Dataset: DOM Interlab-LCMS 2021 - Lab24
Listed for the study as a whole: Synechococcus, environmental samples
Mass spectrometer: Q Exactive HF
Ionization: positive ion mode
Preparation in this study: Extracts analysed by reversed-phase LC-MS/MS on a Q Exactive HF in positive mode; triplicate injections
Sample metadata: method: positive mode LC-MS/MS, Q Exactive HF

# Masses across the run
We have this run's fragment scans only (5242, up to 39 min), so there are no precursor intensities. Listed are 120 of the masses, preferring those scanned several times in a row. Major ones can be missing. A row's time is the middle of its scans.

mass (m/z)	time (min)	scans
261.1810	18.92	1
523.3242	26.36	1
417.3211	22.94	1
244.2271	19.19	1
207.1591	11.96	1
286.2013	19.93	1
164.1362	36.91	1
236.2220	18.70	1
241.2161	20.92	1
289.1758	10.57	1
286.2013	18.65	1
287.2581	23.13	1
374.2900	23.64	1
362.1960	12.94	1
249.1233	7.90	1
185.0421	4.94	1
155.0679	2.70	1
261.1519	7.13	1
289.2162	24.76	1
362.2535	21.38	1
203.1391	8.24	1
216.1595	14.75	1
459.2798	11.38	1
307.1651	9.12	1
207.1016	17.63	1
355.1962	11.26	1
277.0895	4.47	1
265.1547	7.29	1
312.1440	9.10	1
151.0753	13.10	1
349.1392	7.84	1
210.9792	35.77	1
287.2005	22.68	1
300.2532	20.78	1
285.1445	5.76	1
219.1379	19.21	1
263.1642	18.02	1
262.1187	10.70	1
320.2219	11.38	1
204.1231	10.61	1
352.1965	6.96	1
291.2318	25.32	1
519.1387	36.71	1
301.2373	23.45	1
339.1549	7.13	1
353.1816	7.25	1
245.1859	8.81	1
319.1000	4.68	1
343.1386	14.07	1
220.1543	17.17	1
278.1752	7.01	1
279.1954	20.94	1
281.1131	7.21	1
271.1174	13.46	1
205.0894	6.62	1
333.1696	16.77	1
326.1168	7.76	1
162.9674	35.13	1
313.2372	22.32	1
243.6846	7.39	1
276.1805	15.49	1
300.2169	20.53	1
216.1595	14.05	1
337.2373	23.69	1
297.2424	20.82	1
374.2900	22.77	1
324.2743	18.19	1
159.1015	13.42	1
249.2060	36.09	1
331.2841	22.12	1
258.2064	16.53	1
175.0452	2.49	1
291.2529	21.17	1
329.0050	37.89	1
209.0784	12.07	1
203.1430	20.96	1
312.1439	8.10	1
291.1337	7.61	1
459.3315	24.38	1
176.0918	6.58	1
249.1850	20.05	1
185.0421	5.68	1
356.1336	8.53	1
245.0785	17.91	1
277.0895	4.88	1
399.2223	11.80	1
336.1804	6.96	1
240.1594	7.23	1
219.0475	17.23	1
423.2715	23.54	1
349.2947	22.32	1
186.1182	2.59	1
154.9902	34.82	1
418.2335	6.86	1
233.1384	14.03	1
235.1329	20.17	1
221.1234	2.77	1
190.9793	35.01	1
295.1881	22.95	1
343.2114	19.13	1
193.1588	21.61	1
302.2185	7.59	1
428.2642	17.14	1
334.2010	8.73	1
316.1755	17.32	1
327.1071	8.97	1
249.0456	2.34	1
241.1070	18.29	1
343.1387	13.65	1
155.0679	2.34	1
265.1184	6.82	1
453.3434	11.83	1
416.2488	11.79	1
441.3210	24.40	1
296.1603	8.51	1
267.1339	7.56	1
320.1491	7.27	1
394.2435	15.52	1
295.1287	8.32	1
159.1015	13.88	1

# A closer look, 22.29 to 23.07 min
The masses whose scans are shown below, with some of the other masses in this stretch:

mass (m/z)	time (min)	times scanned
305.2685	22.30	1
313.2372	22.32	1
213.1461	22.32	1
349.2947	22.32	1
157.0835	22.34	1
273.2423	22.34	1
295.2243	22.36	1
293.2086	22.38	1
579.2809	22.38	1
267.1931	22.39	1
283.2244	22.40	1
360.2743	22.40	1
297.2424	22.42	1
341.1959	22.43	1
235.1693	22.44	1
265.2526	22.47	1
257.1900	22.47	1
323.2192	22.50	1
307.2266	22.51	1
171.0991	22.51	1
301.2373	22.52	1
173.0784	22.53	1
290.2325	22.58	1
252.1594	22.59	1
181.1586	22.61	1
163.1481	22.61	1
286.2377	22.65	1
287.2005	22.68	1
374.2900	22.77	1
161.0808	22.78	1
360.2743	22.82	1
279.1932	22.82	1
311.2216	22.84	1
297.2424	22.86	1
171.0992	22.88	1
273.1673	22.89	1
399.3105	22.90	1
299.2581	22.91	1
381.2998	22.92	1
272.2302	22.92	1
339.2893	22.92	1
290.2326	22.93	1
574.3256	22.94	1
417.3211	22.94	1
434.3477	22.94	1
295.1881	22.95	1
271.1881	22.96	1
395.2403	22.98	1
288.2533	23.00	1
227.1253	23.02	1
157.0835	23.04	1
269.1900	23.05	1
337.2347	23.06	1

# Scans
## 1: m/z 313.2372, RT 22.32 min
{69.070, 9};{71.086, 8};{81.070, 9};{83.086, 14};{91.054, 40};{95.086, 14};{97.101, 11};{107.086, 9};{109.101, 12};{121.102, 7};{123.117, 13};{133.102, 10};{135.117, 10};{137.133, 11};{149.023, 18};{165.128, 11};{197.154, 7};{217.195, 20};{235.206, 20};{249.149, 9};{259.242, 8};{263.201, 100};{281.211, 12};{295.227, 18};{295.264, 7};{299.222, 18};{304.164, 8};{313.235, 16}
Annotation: A weak lead: FA 17:2;O2 methyl ester, C18H32O4, [M+H]+.
Peak assignments: 69.070 = C5H9+ | 71.086 = C5H11+ | 81.070 = C6H9+ | 83.086 = C6H11+ | 91.054 = C7H7+ | 95.086 = C7H11+ | 97.101 = C7H13+ | 107.086 = C8H11+ | 109.101 = C8H13+ | 121.102 = C9H13+ | 123.117 = C9H15+ | 133.102 = C10H13+ | 135.117 = C10H15+ | 137.133 = C10H17+ | 165.128 = C11H17O+ | 197.154 = C12H21O2+ | 217.195 = C16H25+ | 235.206 = C16H27O+ loss of C2H6O3 | 263.201 = C17H27O2+ | 281.211 = C17H29O3+ loss of CH4O | 295.227 = C18H31O3+ loss of H2O | 299.222 = C17H31O4+ loss of CH2 | 313.235 = C18H33O4+ (precursor)

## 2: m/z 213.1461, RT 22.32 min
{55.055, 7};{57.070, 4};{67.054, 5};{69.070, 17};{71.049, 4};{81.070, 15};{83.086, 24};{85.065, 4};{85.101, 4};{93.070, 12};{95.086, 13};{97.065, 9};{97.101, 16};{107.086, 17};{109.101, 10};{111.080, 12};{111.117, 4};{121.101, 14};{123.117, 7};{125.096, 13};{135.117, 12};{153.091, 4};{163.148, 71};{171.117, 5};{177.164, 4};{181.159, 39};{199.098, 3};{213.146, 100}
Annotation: Ion formula probably C10H22NaO3+.
Peak assignments: 55.055 = C4H7+ | 57.070 = C4H9+ | 67.054 = C5H7+ | 69.070 = C5H9+ | 71.049 = C4H7O+ | 81.070 = C6H9+ | 83.086 = C6H11+ | 85.065 = C5H9O+ | 85.101 = C6H13+ | 93.070 = C7H9+ | 95.086 = C7H11+ | 97.065 = C6H9O+ | 97.101 = C7H13+ | 107.086 = C8H11+ | 109.101 = C8H13+ | 111.080 = C7H11O+ | 111.117 = C8H15+ | 121.101 = C9H13+ | 123.117 = C9H15+ | 125.096 = C8H13O+ | 135.117 = C10H15+ | 213.146 = C10H22NaO3+ (precursor)

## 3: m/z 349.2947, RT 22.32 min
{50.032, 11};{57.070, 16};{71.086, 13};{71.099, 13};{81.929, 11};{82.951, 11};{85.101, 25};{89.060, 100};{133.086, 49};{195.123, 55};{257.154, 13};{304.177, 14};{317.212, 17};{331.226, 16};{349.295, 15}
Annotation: Tentatively 2-[2-[2-(2-undecoxyethoxy)ethoxy]ethoxy]ethanol, CCCCCCCCCCCOCCOCCOCCOCCO or a related isomer (C19H40O5, [M+H]+). Likely class: Organooxygen compounds.
Peak assignments: 57.070 = C4H9+ | 71.086 = C5H11+ | 85.101 = C6H13+ | 195.123 = C8H19O5+ | 349.295 = C19H41O5+ (precursor)

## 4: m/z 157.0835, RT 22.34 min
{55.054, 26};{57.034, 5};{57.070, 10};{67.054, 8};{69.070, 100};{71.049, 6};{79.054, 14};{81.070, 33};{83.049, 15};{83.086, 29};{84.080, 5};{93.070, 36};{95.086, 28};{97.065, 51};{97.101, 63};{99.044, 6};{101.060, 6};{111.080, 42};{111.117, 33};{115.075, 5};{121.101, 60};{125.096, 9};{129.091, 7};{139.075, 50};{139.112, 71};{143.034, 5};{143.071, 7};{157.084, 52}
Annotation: Ion C6H14NaO3+, likely [M+Na]+ of C6H14O3; structure open.

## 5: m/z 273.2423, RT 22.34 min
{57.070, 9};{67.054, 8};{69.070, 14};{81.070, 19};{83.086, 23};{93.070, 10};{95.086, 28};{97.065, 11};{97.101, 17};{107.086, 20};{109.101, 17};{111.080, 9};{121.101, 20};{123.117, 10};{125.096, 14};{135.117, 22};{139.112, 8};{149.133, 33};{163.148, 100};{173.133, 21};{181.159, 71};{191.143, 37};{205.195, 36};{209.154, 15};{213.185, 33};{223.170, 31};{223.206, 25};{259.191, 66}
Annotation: Ion C16H33O3+, likely [M+H]+ of C16H32O3; structure open.

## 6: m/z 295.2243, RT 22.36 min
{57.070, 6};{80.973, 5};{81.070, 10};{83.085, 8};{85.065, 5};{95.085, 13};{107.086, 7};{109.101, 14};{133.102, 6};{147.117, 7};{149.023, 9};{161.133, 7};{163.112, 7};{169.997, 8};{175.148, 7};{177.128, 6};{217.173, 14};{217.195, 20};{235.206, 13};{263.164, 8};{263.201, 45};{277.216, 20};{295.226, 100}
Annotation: Comes out with scan 5, and the two masses fit one molecule, C16H32O3, as [M+H]+ there and [M+Na]+ here. So this ion is probably C16H32NaO3+.
Peak assignments: 57.070 = C4H9+ | 81.070 = C6H9+ | 83.085 = C6H11+ | 85.065 = C5H9O+ | 95.085 = C7H11+ | 107.086 = C8H11+ | 109.101 = C8H13+ | 133.102 = C10H13+ | 147.117 = C11H15+ | 161.133 = C12H17+ | 175.148 = C13H19+ | 217.195 = C16H25+ | 235.206 = C16H27O+ | 295.226 = C16H32NaO3+ (precursor)

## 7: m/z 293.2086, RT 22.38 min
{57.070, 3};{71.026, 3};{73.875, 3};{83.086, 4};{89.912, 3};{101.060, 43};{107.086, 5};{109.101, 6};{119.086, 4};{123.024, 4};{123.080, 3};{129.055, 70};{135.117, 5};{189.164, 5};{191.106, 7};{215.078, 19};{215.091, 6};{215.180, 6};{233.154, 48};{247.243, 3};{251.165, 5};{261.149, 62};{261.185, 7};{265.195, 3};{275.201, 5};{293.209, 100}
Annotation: The ion is C16H30NaO3+. Another ion of the same compound would help confirm this.

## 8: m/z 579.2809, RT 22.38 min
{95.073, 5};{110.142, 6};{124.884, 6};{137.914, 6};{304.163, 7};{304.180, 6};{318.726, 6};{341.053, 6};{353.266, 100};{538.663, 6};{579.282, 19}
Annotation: A weak lead: SQMG 16:0, C25H48O11S, [M+Na]+.
Peak assignments: 341.053 = C11H17O10S+ | 353.266 = C19H38NaO4+ | 579.282 = C25H48NaO11S+ (precursor)

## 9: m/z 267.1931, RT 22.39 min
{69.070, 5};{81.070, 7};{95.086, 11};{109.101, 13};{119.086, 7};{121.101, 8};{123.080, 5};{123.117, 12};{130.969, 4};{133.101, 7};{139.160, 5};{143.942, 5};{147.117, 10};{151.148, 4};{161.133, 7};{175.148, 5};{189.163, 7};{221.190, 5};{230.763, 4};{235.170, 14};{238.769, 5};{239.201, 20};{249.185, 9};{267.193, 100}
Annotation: Ion C14H28NaO3+, likely [M+Na]+ of C14H28O3; structure open. Another ion of the same compound would help confirm this.
Peak assignments: 69.070 = C5H9+ | 81.070 = C6H9+ | 95.086 = C7H11+ | 109.101 = C8H13+ | 119.086 = C9H11+ | 121.101 = C9H13+ | 123.080 = C8H11O+ | 123.117 = C9H15+ | 133.101 = C10H13+ | 147.117 = C11H15+ | 151.148 = C11H19+ | 161.133 = C12H17+ | 175.148 = C13H19+ | 189.163 = C14H21+ | 267.193 = C14H28NaO3+ (precursor)

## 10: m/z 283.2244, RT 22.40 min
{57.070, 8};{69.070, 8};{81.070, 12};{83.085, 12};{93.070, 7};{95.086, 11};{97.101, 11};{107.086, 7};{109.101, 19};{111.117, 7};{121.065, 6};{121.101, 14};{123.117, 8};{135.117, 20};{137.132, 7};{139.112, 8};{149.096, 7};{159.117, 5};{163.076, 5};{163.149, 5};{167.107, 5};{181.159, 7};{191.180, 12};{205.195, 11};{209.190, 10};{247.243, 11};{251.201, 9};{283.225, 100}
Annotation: Small ions: 83.085 C6H11+, 81.070 C6H9+, 69.070 C5H9+, 57.070 C4H9+.

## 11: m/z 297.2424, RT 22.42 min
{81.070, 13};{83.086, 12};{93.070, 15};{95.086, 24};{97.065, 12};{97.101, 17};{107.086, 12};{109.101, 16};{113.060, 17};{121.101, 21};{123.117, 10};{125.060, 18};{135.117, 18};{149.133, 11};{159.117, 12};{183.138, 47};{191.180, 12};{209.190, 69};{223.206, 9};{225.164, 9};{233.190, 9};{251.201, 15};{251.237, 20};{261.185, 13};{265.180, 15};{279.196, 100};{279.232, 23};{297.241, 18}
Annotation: The ion is C18H33O3+.
Peak assignments: 81.070 = C6H9+ | 83.086 = C6H11+ | 93.070 = C7H9+ | 95.086 = C7H11+ | 97.065 = C6H9O+ | 97.101 = C7H13+ | 107.086 = C8H11+ | 109.101 = C8H13+ | 113.060 = C6H9O2+ | 121.101 = C9H13+ | 123.117 = C9H15+ | 125.060 = C7H9O2+ | 135.117 = C10H15+ | 149.133 = C11H17+ | 159.117 = C12H15+ | 183.138 = C11H19O2+ | 191.180 = C14H23+ | 209.190 = C14H25O+ loss of C4H8O2 | 223.206 = C15H27O+ loss of C3H6O2 | 233.190 = C16H25O+ | 251.201 = C16H27O2+ loss of C2H6O | 251.237 = C17H31O+ loss of CH2O2 | 279.232 = C18H31O2+ loss of H2O | 297.241 = C18H33O3+ (precursor)

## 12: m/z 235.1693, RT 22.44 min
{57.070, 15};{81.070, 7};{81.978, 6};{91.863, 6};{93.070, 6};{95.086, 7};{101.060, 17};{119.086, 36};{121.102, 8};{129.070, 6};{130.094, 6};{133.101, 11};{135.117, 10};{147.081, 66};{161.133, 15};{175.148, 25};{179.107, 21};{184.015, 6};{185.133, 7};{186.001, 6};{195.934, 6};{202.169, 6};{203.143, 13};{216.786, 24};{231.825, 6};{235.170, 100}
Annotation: Ion C15H23O2+, likely [M+H]+ of C15H22O2; structure open.
Peak assignments: 57.070 = C4H9+ | 81.070 = C6H9+ | 93.070 = C7H9+ | 95.086 = C7H11+ | 101.060 = C5H9O2+ | 119.086 = C9H11+ | 121.102 = C9H13+ | 129.070 = C10H9+ | 133.101 = C10H13+ | 135.117 = C10H15+ | 147.081 = C10H11O+ loss of C5H12O | 161.133 = C12H17+ loss of C3H6O2 | 175.148 = C13H19+ loss of C2H4O2 | 179.107 = C11H15O2+ loss of C4H8 | 185.133 = C14H17+ | 203.143 = C14H19O+ loss of CH4O | 235.170 = C15H23O2+ (precursor)

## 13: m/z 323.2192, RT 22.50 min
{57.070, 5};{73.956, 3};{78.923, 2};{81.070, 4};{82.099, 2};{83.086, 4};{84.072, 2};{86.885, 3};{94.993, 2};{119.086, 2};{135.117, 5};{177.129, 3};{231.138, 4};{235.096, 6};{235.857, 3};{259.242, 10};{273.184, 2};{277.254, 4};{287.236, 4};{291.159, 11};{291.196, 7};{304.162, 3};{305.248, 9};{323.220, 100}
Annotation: The ion is C17H32NaO4+. Another ion of the same compound would help confirm this.

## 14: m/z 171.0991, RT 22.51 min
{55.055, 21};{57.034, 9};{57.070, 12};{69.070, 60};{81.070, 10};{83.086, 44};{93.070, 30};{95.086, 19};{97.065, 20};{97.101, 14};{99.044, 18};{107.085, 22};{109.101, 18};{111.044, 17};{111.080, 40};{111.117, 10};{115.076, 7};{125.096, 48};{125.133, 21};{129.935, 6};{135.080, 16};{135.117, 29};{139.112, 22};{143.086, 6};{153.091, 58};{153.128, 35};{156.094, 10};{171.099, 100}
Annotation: Small ions: 115.076 C6H11O2+, 111.044 C6H7O2+, 99.044 C5H7O2+, 97.065 C6H9O+, 57.070 C4H9+.

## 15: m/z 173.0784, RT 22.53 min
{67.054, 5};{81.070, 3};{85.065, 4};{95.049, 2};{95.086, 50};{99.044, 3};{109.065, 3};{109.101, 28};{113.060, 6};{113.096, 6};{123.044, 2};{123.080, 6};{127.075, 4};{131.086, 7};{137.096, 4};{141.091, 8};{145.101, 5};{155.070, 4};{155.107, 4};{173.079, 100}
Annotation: Ion formula probably C6H14NaO4+. This spectrum alone may not be enough to confirm it.

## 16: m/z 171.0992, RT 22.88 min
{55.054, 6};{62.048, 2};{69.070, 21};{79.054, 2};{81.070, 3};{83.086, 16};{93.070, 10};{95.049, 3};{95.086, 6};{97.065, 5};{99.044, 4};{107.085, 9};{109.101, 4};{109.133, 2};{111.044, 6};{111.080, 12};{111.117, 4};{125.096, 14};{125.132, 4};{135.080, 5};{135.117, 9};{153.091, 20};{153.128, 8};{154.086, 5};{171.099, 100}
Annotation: Small ions: 111.044 C6H7O2+, 99.044 C5H7O2+, 97.065 C6H9O+, 95.049 C6H7O+.

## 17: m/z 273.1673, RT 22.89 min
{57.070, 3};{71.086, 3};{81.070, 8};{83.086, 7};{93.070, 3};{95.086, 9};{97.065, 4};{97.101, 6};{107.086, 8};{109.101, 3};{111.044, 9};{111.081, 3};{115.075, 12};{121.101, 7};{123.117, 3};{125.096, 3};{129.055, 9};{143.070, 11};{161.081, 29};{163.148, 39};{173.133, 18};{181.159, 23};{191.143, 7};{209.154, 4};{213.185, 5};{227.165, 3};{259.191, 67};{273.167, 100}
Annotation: Small ions: 173.133 C13H17+, 163.148 C12H19+, 121.101 C9H13+, 107.086 C8H11+, 97.101 C7H13+, 95.086 C7H11+, 83.086 C6H11+, 81.070 C6H9+.

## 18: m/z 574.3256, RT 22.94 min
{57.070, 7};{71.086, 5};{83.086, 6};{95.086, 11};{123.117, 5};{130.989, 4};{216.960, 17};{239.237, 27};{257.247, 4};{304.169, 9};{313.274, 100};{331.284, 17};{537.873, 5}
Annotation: A weak lead: SQMG 16:0, C25H48O11S, [M+NH4]+.
Peak assignments: 57.070 = C4H9+ | 71.086 = C5H11+ | 83.086 = C6H11+ | 95.086 = C7H11+ | 123.117 = C9H15+ | 239.237 = C16H31O+ | 257.247 = C16H33O2+ | 304.169 = C21H22NO+ | 313.274 = C19H37O3+ | 331.284 = C19H39O4+

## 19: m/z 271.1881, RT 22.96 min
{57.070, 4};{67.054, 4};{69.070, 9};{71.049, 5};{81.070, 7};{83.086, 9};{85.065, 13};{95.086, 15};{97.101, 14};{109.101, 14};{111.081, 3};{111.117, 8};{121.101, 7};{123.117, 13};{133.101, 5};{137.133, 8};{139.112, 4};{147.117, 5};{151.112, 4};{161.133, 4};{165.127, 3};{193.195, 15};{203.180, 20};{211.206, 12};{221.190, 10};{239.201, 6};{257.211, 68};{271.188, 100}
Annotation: Small ions: 71.049 C4H7O+, 69.070 C5H9+, 67.054 C5H7+, 57.070 C4H9+.

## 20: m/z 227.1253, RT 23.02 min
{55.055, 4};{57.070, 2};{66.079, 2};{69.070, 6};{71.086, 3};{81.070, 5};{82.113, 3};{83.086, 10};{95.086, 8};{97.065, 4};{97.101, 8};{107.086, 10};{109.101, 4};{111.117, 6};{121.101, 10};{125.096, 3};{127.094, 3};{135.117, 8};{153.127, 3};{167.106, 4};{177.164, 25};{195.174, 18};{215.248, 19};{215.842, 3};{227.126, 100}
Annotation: Ion C10H20NaO4+, likely [M+Na]+ of C10H20O4; structure open.
Peak assignments: 55.055 = C4H7+ | 57.070 = C4H9+ | 69.070 = C5H9+ | 71.086 = C5H11+ | 81.070 = C6H9+ | 83.086 = C6H11+ | 95.086 = C7H11+ | 97.065 = C6H9O+ | 97.101 = C7H13+ | 107.086 = C8H11+ | 109.101 = C8H13+ | 111.117 = C8H15+ | 121.101 = C9H13+ | 125.096 = C8H13O+ | 135.117 = C10H15+ | 153.127 = C10H17O+ | 167.106 = C10H15O2+ | 227.126 = C10H20NaO4+ (precursor)

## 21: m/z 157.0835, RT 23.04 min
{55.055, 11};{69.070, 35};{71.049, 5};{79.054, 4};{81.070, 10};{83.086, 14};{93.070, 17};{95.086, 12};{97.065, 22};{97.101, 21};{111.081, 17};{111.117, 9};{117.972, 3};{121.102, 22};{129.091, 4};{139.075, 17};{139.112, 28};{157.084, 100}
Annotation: Ion C6H14NaO3+, likely [M+Na]+ of C6H14O3; structure open.

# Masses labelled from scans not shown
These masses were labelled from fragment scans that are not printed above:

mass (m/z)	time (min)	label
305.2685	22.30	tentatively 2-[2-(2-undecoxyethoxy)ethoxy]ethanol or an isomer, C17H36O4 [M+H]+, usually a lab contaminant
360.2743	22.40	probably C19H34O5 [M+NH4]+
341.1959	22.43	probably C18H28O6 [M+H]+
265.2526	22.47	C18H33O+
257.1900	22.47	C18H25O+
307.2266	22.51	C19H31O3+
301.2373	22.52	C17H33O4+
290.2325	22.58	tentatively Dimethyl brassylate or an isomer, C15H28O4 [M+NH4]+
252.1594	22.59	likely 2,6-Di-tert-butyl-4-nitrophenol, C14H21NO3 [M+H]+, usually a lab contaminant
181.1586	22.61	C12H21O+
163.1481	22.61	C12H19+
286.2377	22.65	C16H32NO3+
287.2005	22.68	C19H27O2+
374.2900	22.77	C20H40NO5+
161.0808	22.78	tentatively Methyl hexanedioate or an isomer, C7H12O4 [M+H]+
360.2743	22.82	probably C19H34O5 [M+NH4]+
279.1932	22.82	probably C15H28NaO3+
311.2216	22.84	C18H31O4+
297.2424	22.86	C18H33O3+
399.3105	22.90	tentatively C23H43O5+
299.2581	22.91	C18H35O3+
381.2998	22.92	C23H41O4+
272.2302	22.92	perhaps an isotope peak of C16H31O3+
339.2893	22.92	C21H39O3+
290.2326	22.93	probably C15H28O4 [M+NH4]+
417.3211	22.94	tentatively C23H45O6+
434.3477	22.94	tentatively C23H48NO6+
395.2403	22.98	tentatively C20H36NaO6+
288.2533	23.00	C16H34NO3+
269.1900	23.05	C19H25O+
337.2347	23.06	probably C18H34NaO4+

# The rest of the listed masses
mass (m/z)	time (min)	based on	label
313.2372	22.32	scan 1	tentatively FA 17:2;O2 methyl ester, C18H32O4 [M+H]+
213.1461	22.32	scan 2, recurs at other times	tentatively C10H22NaO3+ (perhaps background, or a peak's tail)
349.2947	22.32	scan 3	tentatively 2-[2-[2-(2-undecoxyethoxy)ethoxy]ethoxy]ethanol or an isomer, C19H40O5 [M+H]+, usually a lab contaminant
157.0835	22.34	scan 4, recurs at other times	probably C6H14O3 [M+Na]+ (perhaps background, or a peak's tail)
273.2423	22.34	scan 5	probably C16H32O3 [M+H]+
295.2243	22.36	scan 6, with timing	probably [M+Na]+ of the molecule that gives 273.2423 (C16H32O3)
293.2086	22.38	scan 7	probably C16H30NaO3+
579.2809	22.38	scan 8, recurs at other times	tentatively SQMG 16:0, C25H48O11S [M+Na]+ (perhaps background, or a peak's tail)
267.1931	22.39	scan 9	probably C14H28O3 [M+Na]+
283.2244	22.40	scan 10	unknown
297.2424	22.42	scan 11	C18H33O3+
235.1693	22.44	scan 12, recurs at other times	probably C15H22O2 [M+H]+ (perhaps background, or a peak's tail)
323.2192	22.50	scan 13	probably C17H32NaO4+
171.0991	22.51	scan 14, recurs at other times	unknown (perhaps background, or a peak's tail)
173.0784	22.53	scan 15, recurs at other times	tentatively C6H14NaO4+ (perhaps background, or a peak's tail)
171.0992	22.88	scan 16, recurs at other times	unknown (perhaps background, or a peak's tail)
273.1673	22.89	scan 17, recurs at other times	unknown (perhaps background, or a peak's tail)
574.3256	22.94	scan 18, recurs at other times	tentatively SQMG 16:0, C25H48O11S [M+NH4]+ (perhaps background, or a peak's tail)
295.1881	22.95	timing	probably [M+Na]+ of the molecule that gives 290.2326 (C15H28O4)
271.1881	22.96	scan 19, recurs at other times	unknown (perhaps background, or a peak's tail)
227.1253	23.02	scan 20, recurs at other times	probably C10H20O4 [M+Na]+ (perhaps background, or a peak's tail)
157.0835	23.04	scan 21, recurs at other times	probably C6H14O3 [M+Na]+ (perhaps background, or a peak's tail)

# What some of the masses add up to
- At 22.34 min, 2 masses probably come from one molecule, C16H32O3: 273.2423 [M+H]+ and 295.2243 [M+Na]+.
- At 22.93 min, 2 masses probably come from one molecule, C15H28O4: 290.2326 [M+NH4]+ and 295.1881 [M+Na]+.